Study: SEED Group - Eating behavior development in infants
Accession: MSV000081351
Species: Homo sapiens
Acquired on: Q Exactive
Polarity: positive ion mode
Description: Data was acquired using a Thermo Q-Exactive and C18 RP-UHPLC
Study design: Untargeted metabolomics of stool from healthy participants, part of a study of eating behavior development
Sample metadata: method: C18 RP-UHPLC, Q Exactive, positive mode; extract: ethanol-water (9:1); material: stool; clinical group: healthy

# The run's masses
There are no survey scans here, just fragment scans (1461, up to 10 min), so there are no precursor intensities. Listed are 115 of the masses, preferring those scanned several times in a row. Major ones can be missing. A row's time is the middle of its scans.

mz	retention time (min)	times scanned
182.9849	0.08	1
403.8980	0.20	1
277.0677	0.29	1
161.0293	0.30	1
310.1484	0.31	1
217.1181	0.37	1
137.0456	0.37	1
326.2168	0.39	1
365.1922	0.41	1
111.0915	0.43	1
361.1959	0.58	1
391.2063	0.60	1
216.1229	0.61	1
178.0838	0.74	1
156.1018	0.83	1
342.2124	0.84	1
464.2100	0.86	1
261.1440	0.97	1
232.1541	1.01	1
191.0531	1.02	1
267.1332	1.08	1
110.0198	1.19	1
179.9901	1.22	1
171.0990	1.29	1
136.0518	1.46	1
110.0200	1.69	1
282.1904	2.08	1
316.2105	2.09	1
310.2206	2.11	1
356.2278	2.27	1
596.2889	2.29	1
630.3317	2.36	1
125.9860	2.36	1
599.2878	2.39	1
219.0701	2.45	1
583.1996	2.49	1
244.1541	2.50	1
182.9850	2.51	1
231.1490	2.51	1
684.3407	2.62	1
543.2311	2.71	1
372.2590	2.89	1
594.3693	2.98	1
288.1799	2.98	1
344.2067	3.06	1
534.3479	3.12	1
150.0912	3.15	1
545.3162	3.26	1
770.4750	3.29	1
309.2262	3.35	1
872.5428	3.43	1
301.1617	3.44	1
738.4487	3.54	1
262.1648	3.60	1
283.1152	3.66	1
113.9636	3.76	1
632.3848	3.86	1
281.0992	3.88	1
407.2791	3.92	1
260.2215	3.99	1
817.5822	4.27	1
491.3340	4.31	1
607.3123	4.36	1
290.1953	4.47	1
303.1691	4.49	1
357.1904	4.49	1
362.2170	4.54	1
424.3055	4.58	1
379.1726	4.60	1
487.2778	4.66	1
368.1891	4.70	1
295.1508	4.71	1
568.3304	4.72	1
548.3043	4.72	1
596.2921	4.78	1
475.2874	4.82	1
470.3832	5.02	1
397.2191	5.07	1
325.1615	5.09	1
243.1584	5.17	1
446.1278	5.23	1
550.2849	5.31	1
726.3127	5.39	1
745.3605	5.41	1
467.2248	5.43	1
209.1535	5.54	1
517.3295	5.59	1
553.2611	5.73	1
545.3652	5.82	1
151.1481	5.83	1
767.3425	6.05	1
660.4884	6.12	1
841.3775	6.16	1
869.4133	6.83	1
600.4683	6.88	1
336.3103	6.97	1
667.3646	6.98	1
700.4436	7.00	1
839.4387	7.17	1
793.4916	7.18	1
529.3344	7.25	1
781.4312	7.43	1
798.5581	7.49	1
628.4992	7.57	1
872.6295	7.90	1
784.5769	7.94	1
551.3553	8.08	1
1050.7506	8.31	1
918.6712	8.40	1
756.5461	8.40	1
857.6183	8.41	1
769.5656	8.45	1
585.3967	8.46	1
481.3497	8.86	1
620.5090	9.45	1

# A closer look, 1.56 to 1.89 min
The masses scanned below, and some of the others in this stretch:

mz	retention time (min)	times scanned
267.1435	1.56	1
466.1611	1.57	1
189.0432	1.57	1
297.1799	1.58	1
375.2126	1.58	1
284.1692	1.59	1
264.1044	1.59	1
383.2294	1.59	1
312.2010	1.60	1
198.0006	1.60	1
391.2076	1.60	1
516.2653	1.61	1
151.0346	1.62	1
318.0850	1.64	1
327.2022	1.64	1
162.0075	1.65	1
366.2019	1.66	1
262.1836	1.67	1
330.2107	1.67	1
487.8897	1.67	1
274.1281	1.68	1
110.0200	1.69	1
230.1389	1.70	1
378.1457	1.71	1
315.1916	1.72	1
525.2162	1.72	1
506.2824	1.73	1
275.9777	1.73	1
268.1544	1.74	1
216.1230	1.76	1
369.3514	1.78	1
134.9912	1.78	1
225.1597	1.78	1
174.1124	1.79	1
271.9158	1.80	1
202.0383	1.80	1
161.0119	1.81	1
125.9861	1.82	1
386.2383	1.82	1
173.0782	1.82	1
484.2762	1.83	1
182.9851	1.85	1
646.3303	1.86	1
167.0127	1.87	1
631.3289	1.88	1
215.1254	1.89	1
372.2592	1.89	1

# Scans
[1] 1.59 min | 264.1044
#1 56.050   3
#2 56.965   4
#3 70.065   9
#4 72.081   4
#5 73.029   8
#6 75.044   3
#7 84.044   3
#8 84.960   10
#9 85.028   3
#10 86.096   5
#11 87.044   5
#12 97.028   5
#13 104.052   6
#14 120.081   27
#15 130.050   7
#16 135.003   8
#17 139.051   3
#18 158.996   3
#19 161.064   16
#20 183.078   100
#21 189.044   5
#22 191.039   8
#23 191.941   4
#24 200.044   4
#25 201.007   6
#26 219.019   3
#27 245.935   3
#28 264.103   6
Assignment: Low-mass fragments fit 120.081 C8H10N+, 86.096 C5H12N+, 73.029 C3H5O2+, 70.065 C4H8N+. Possible markers: 120.081 (phenylalanine immonium).

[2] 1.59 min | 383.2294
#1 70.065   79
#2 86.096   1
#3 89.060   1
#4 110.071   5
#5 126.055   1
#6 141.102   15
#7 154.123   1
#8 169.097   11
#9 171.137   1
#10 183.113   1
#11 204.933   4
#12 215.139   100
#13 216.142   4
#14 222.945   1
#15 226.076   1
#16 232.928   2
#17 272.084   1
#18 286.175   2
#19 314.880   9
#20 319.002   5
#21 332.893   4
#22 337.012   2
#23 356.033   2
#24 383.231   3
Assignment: Ion C18H31N4O5+, likely [M+H]+ of C18H30N4O5; structure open. Likely class: Polypeptides.
Peak formulas, by exact mass:
  70.065 C4H8N+
  110.071 C5H8N3+
  141.102 C7H13N2O+
  169.097 C8H13N2O2+
  215.139 C10H19N2O3+
  383.231 C18H31N4O5+ (precursor)
Candidates for C18H30N4O5 [M+H]+, with the chance of each:
  21% CC(NC(=O)C1CCCN1)C(=O)N1CCCC1C(=O)NC(C(=O)O)C(C)C (in silico)
  79% not listed

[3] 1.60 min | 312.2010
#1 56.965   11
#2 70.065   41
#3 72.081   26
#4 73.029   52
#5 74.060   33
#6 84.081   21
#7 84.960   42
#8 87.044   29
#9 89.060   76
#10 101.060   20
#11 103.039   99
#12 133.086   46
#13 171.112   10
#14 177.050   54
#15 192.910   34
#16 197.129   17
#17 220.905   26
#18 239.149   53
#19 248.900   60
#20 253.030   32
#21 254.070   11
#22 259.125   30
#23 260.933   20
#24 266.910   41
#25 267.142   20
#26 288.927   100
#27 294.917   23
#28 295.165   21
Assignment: Precursor loses C2H7N to 267.142. Low-mass fragments fit 103.039 C4H7O3+, 101.060 C5H9O2+, 89.060 C4H9O2+, 87.044 C4H7O2+, 84.081 C5H10N+, 74.060 C3H8NO+, 73.029 C3H5O2+, 72.081 C4H10N+, 70.065 C4H8N+. Possible markers: 89.060 (polyethylene glycol unit), 84.081 (lysine or pipecolate immonium), 70.065 (proline immonium).

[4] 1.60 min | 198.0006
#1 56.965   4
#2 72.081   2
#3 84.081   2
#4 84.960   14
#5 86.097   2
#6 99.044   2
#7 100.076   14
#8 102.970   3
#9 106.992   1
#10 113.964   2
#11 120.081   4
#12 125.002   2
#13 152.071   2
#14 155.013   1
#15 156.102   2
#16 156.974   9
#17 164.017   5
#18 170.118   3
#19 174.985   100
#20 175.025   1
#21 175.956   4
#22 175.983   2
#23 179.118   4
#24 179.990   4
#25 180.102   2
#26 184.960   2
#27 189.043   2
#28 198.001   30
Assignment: Reads as calcium adduct ion (CaC5H8N3OS+).

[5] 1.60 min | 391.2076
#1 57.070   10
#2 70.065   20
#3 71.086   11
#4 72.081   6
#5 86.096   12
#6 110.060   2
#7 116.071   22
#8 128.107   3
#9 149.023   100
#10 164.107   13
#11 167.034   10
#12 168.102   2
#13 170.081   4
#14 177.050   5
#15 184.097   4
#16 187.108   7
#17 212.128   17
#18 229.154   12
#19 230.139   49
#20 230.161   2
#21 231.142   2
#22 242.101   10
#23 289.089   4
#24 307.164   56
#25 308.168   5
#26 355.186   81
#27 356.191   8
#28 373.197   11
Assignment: Ion C17H31N2O8+, likely [M+H]+ of C17H30N2O8; structure open. Likely class: Carboxylic acids and derivatives. A better scan would help confirm this.
Peak formulas, by exact mass:
  57.070 C4H9+
  70.065 C4H8N+
  71.086 C5H11+
  72.081 C4H10N+
  86.096 C5H12N+
  116.071 C5H10NO2+
  149.023 C8H5O3+
  164.107 C10H14NO+
  167.034 C8H7O4+
  177.050 C5H9N2O5+
  187.108 C8H15N2O3+
  212.128 C11H18NO3+
  229.154 C11H21N2O3+
  230.139 C11H20NO4+
  242.101 C11H16NO5+
  307.164 C16H23N2O4+
  355.186 C17H27N2O6+
  373.197 C17H29N2O7+
Candidates for C17H30N2O8 [M+H]+, with the chance of each:
  12% CC(C)CC(NCC(=O)C(O)C(O)C(O)CO)C(=O)N1CCCC1C(=O)O (in silico)
  88% not listed

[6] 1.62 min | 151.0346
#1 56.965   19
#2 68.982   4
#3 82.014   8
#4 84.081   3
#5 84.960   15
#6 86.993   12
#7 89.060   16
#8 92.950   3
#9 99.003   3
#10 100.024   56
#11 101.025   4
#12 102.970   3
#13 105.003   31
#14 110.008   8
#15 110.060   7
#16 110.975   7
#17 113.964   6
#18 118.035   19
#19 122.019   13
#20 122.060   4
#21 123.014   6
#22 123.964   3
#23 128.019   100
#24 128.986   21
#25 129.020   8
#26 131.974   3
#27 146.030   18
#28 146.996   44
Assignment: Reads as magnesium adduct ion (MgC5H7N2O2+). A better scan would help confirm this.

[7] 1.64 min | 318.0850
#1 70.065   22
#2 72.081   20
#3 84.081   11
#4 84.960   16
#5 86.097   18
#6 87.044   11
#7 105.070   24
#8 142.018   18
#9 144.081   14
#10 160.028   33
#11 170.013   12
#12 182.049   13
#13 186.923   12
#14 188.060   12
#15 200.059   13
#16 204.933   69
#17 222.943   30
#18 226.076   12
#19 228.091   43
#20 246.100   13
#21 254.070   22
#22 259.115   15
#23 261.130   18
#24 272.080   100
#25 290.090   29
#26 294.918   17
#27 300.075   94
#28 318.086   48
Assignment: Precursor loses H2O to 300.075, CO to 290.090, CH2O2 to 272.080, CH2O2 + H2O to 254.070. Low-mass fragments fit 144.081 C10H10N+, 105.070 C8H9+, 87.044 C4H7O2+, 86.097 C5H12N+, 84.081 C5H10N+, 72.081 C4H10N+, 70.065 C4H8N+. Possible markers: 86.097 (leucine or isoleucine immonium), 70.065 (proline immonium).

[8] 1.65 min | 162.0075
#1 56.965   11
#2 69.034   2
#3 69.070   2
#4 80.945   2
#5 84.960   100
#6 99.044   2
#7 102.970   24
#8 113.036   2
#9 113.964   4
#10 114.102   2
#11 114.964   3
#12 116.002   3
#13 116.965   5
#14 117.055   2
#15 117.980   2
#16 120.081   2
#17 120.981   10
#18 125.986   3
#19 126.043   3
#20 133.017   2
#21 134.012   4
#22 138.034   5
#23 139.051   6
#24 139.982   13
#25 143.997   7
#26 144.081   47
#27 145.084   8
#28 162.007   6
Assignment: Likely metal adduct ion.

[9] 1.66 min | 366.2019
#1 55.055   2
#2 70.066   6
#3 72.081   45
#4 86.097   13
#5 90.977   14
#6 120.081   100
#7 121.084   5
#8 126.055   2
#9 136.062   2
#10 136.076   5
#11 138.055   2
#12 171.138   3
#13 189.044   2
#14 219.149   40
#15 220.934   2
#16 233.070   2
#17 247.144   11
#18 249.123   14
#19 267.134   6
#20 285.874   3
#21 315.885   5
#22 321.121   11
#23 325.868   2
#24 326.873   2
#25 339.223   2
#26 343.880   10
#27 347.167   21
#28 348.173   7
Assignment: Tentatively Thr-Phe-Val, CC(C)C(NC(=O)C(Cc1ccccc1)NC(=O)C(N)C(C)O)C(=O)O or a related isomer (C18H27N3O5, [M+H]+).
Peak formulas, by exact mass:
  70.066 C4H8N+
  72.081 C4H10N+
  86.097 C5H12N+
  120.081 C8H10N+
  136.076 C8H10NO+
  219.149 C13H19N2O+
  247.144 C14H19N2O2+
  249.123 C13H17N2O3+
  267.134 C13H19N2O4+

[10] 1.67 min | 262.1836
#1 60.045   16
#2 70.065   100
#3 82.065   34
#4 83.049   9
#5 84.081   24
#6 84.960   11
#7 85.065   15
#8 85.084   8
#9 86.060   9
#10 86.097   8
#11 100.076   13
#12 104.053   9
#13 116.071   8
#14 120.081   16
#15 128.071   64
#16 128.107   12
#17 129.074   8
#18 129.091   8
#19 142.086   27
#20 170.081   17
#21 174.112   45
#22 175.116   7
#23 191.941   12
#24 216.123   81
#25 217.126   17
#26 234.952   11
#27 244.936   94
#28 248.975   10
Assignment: Low-mass fragments fit 129.091 C7H13O2+, 128.107 C7H14NO+, 116.071 C5H10NO2+, 100.076 C5H10NO+, 86.097 C5H12N+, 86.060 C4H8NO+, 85.065 C5H9O+, 84.081 C5H10N+, 70.065 C4H8N+, 60.045 C2H6NO+. Possible markers: 84.081 (lysine or pipecolate immonium), 70.065 (proline immonium).

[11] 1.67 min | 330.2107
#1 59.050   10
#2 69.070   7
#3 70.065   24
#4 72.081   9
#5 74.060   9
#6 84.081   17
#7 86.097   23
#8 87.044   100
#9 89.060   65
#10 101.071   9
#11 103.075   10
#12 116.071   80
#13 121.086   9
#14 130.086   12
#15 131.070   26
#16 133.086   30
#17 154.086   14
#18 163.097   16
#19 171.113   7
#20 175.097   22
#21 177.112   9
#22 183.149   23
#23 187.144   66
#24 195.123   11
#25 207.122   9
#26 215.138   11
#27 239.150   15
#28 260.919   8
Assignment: Best ion formula, uncertain: C13H32NO8+. A better scan would help confirm this.
Peak formulas, by exact mass:
  59.050 C3H7O+
  69.070 C5H9+
  87.044 C4H7O2+
  89.060 C4H9O2+
  103.075 C5H11O2+
  121.086 C5H13O3+
  131.070 C6H11O3+
  154.086 C8H12NO2+
  163.097 C7H15O4+
  175.097 C8H15O4+
  177.112 C8H17O4+
  195.123 C8H19O5+

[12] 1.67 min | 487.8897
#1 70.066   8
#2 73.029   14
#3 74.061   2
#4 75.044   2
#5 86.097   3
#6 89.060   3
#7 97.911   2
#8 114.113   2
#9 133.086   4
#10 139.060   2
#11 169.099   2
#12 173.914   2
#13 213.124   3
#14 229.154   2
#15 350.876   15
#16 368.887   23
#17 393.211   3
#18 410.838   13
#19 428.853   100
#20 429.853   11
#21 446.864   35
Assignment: Likely inorganic or metal-containing ion.

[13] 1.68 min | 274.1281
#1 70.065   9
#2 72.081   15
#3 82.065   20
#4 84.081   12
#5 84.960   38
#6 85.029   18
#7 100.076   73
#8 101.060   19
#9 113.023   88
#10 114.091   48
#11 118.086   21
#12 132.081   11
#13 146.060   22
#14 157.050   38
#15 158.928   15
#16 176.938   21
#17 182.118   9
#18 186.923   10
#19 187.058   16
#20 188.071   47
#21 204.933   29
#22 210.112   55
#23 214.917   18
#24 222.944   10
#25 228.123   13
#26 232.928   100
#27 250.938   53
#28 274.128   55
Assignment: Best ion formula, uncertain: C12H20NO6+.
Peak formulas, by exact mass:
  70.065 C4H8N+
  72.081 C4H10N+
  82.065 C5H8N+
  84.081 C5H10N+
  85.029 C4H5O2+
  100.076 C5H10NO+
  101.060 C5H9O2+
  113.023 C5H5O3+
  114.091 C6H12NO+
  118.086 C5H12NO2+
  132.081 C9H10N+
  146.060 C9H8NO+
  157.050 C7H9O4+
  182.118 C10H16NO2+
  188.071 C11H10NO2+
  210.112 C11H16NO3+
  228.123 C11H18NO4+
  274.128 C12H20NO6+ (precursor)
Candidates for C12H20NO6 [M]+, with the chance of each:
  10% COC(=O)C=CC(=O)OCC[N+]1(OC)CCOCC1
  90% not listed

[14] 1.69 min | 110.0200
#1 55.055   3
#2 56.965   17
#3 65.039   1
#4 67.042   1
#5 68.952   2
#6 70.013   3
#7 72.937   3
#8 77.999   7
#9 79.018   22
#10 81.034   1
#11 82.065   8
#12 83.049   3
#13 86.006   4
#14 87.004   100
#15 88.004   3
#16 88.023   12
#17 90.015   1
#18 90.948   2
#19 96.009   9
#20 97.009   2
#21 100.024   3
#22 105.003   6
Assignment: Likely inorganic or metal-containing ion. A better scan would help confirm this.

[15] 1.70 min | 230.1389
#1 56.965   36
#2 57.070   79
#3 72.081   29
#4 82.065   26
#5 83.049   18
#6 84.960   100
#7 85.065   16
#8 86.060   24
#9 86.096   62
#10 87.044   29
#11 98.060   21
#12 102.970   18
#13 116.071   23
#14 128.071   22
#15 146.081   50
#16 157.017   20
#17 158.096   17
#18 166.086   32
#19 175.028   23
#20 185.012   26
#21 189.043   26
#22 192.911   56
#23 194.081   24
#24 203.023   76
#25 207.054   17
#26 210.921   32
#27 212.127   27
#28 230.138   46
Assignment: Ion formula C11H20NO4+; adduct and structure open. A better scan would help confirm this.

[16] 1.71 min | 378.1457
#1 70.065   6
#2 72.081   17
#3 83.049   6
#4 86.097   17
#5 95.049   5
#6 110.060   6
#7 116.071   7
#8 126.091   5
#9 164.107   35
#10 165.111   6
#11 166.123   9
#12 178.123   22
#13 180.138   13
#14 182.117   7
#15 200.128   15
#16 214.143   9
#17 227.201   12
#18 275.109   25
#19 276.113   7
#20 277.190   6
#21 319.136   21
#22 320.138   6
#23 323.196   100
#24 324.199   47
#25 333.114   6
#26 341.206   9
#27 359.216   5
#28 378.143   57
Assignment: Low-mass fragments fit 166.123 C10H16NO+, 164.107 C10H14NO+, 126.091 C7H12NO+, 116.071 C5H10NO2+, 110.060 C6H8NO+, 95.049 C6H7O+, 86.097 C5H12N+, 83.049 C5H7O+, 72.081 C4H10N+, 70.065 C4H8N+. Possible markers: 86.097 (leucine or isoleucine immonium).

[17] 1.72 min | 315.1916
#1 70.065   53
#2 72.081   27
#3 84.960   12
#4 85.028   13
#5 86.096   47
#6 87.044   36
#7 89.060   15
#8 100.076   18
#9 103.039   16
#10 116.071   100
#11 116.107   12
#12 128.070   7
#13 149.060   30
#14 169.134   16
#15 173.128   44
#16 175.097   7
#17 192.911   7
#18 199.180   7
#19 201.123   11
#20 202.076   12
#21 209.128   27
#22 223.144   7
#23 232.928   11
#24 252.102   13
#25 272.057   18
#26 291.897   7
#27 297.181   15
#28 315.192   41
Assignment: Best ion formula, uncertain: C15H27N2O5+. Likely class: Carboxylic acids and derivatives.
Peak formulas, by exact mass:
  70.065 C4H8N+
  72.081 C4H10N+
  85.028 C4H5O2+
  86.096 C5H12N+
  87.044 C4H7O2+
  89.060 C4H9O2+
  100.076 C5H10NO+
  103.039 C4H7O3+
  116.071 C5H10NO2+
  116.107 C6H14NO+
  128.070 C6H10NO2+
  149.060 C9H9O2+
  169.134 C9H17N2O+
  173.128 C8H17N2O2+
  175.097 C8H15O4+
  199.180 C11H23N2O+
  201.123 C9H17N2O3+
  209.128 C11H17N2O2+
  223.144 C12H19N2O2+
  297.181 C15H25N2O4+
  315.192 C15H27N2O5+ (precursor)
Candidates for C15H26N2O5 [M+H]+, with the chance of each:
  14% CCC(O)C(=O)NC(C(=O)N1CCCC1C(=O)O)C(C)CC
  10% CC(C)C(NC(=O)OC(C)(C)C)C(=O)N1CCCC1C(=O)O
  8% CCC(C)C(NC(=O)CC(C)O)C(=O)N1CCCC1C(=O)O
  68% not listed

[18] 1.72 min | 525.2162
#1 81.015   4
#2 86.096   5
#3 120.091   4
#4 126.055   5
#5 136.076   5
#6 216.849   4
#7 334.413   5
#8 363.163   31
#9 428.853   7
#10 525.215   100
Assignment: Precursor loses C6H10O5 to 363.163. Low-mass fragments fit 136.076 C8H10NO+, 126.055 C6H8NO2+, 86.096 C5H12N+. Possible markers: 136.076 (tyrosine immonium), 86.096 (leucine or isoleucine immonium).

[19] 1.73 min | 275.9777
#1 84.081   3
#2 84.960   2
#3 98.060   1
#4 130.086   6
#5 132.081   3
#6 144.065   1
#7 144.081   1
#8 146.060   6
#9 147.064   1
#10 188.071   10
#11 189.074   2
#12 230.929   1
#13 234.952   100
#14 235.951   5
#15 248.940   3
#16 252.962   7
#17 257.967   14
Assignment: Likely inorganic or metal-containing ion.

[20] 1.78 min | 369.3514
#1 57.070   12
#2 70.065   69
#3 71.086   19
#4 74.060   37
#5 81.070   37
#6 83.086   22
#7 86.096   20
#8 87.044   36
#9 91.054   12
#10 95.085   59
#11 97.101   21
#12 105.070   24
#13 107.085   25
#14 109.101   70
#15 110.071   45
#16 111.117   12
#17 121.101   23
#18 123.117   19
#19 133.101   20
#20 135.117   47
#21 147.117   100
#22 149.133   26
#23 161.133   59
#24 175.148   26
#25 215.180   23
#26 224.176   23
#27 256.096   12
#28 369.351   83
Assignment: Low-mass fragments fit 161.133 C12H17+, 149.133 C11H17+, 147.117 C11H15+, 135.117 C10H15+, 123.117 C9H15+, 121.101 C9H13+, 111.117 C8H15+, 110.071 C5H8N3+, 109.101 C8H13+, 107.085 C8H11+, 105.070 C8H9+, 97.101 C7H13+, 95.085 C7H11+, 91.054 C7H7+, 87.044 C4H7O2+, 86.096 C5H12N+, 83.086 C6H11+, 81.070 C6H9+, 74.060 C3H8NO+, 71.086 C5H11+, 70.065 C4H8N+, 57.070 C4H9+. Possible markers: 110.071 (histidine immonium), 86.096 (leucine or isoleucine immonium), 70.065 (proline immonium).

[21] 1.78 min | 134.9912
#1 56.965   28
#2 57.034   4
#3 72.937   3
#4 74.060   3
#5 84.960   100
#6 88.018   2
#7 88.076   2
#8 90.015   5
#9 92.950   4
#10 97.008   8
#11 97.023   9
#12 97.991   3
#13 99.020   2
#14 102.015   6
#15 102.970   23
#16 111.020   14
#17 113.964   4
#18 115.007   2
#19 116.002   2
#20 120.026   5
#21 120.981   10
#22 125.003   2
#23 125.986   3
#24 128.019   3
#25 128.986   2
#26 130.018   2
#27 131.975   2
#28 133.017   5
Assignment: Likely inorganic or metal-containing ion. A better scan would help confirm this.

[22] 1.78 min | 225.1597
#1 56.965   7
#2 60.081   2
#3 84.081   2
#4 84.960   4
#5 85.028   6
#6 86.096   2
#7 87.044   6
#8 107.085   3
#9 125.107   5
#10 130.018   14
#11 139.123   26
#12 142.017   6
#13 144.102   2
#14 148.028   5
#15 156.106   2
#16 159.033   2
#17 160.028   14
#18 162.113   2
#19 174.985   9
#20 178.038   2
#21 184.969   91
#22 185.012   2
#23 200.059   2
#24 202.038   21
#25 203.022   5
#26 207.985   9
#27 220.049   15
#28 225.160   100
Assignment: Best ion formula, uncertain: C12H21N2O2+. Much of the strong signal is not assigned to this ion.

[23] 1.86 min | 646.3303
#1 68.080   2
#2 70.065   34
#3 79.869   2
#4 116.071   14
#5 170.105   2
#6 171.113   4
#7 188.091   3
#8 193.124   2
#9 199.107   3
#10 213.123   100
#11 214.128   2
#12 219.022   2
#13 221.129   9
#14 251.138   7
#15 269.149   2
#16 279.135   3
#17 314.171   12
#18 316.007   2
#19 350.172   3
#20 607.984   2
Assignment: Low-mass fragments fit 116.071 C5H10NO2+, 70.065 C4H8N+. Possible markers: 70.065 (proline immonium).

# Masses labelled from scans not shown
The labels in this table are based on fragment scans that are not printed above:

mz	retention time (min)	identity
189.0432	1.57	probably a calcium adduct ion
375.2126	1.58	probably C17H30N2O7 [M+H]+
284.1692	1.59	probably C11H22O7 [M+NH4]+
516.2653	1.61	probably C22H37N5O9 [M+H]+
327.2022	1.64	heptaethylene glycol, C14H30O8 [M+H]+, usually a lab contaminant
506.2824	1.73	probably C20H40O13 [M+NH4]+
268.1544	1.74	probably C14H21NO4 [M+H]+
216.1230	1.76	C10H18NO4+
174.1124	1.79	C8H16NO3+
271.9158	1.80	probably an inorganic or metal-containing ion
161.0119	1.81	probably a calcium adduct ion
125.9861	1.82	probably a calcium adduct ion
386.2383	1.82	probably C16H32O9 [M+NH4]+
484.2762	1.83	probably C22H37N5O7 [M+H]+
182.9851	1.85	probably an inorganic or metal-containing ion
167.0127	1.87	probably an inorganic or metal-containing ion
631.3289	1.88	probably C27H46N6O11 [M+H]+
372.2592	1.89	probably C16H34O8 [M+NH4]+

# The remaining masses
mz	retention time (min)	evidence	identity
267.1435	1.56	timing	probably [M+H]+ of the molecule that gives 284.1692 (C11H22O7)
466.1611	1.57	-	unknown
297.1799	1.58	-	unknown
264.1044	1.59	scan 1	unknown
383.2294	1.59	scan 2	probably C18H30N4O5 [M+H]+
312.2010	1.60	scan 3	unknown
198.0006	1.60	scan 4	probably a calcium adduct ion
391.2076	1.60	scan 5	probably C17H30N2O8 [M+H]+
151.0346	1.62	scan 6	probably a magnesium adduct ion
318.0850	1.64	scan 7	unknown
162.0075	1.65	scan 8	probably a metal adduct ion
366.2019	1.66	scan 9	tentatively Thr-Phe-Val or an isomer, C18H27N3O5 [M+H]+
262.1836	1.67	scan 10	unknown
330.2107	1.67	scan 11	tentatively C13H32NO8+
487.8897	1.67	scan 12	probably an inorganic or metal-containing ion
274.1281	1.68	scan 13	tentatively C12H20NO6+
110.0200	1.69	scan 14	probably an inorganic or metal-containing ion
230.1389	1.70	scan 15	probably C11H20NO4+
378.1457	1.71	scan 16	unknown
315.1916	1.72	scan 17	tentatively C15H27N2O5+
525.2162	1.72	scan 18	unknown
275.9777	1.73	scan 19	probably an inorganic or metal-containing ion
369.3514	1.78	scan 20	unknown
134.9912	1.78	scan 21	probably an inorganic or metal-containing ion
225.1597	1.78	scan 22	tentatively C12H21N2O2+ (the spectrum may be mixed)
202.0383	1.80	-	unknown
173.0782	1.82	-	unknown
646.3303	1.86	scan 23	unknown
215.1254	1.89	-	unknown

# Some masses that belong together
- At 1.59 min, 2 masses probably come from one molecule, C11H22O7: 284.1692 [M+NH4]+ and 267.1435 [M+H]+.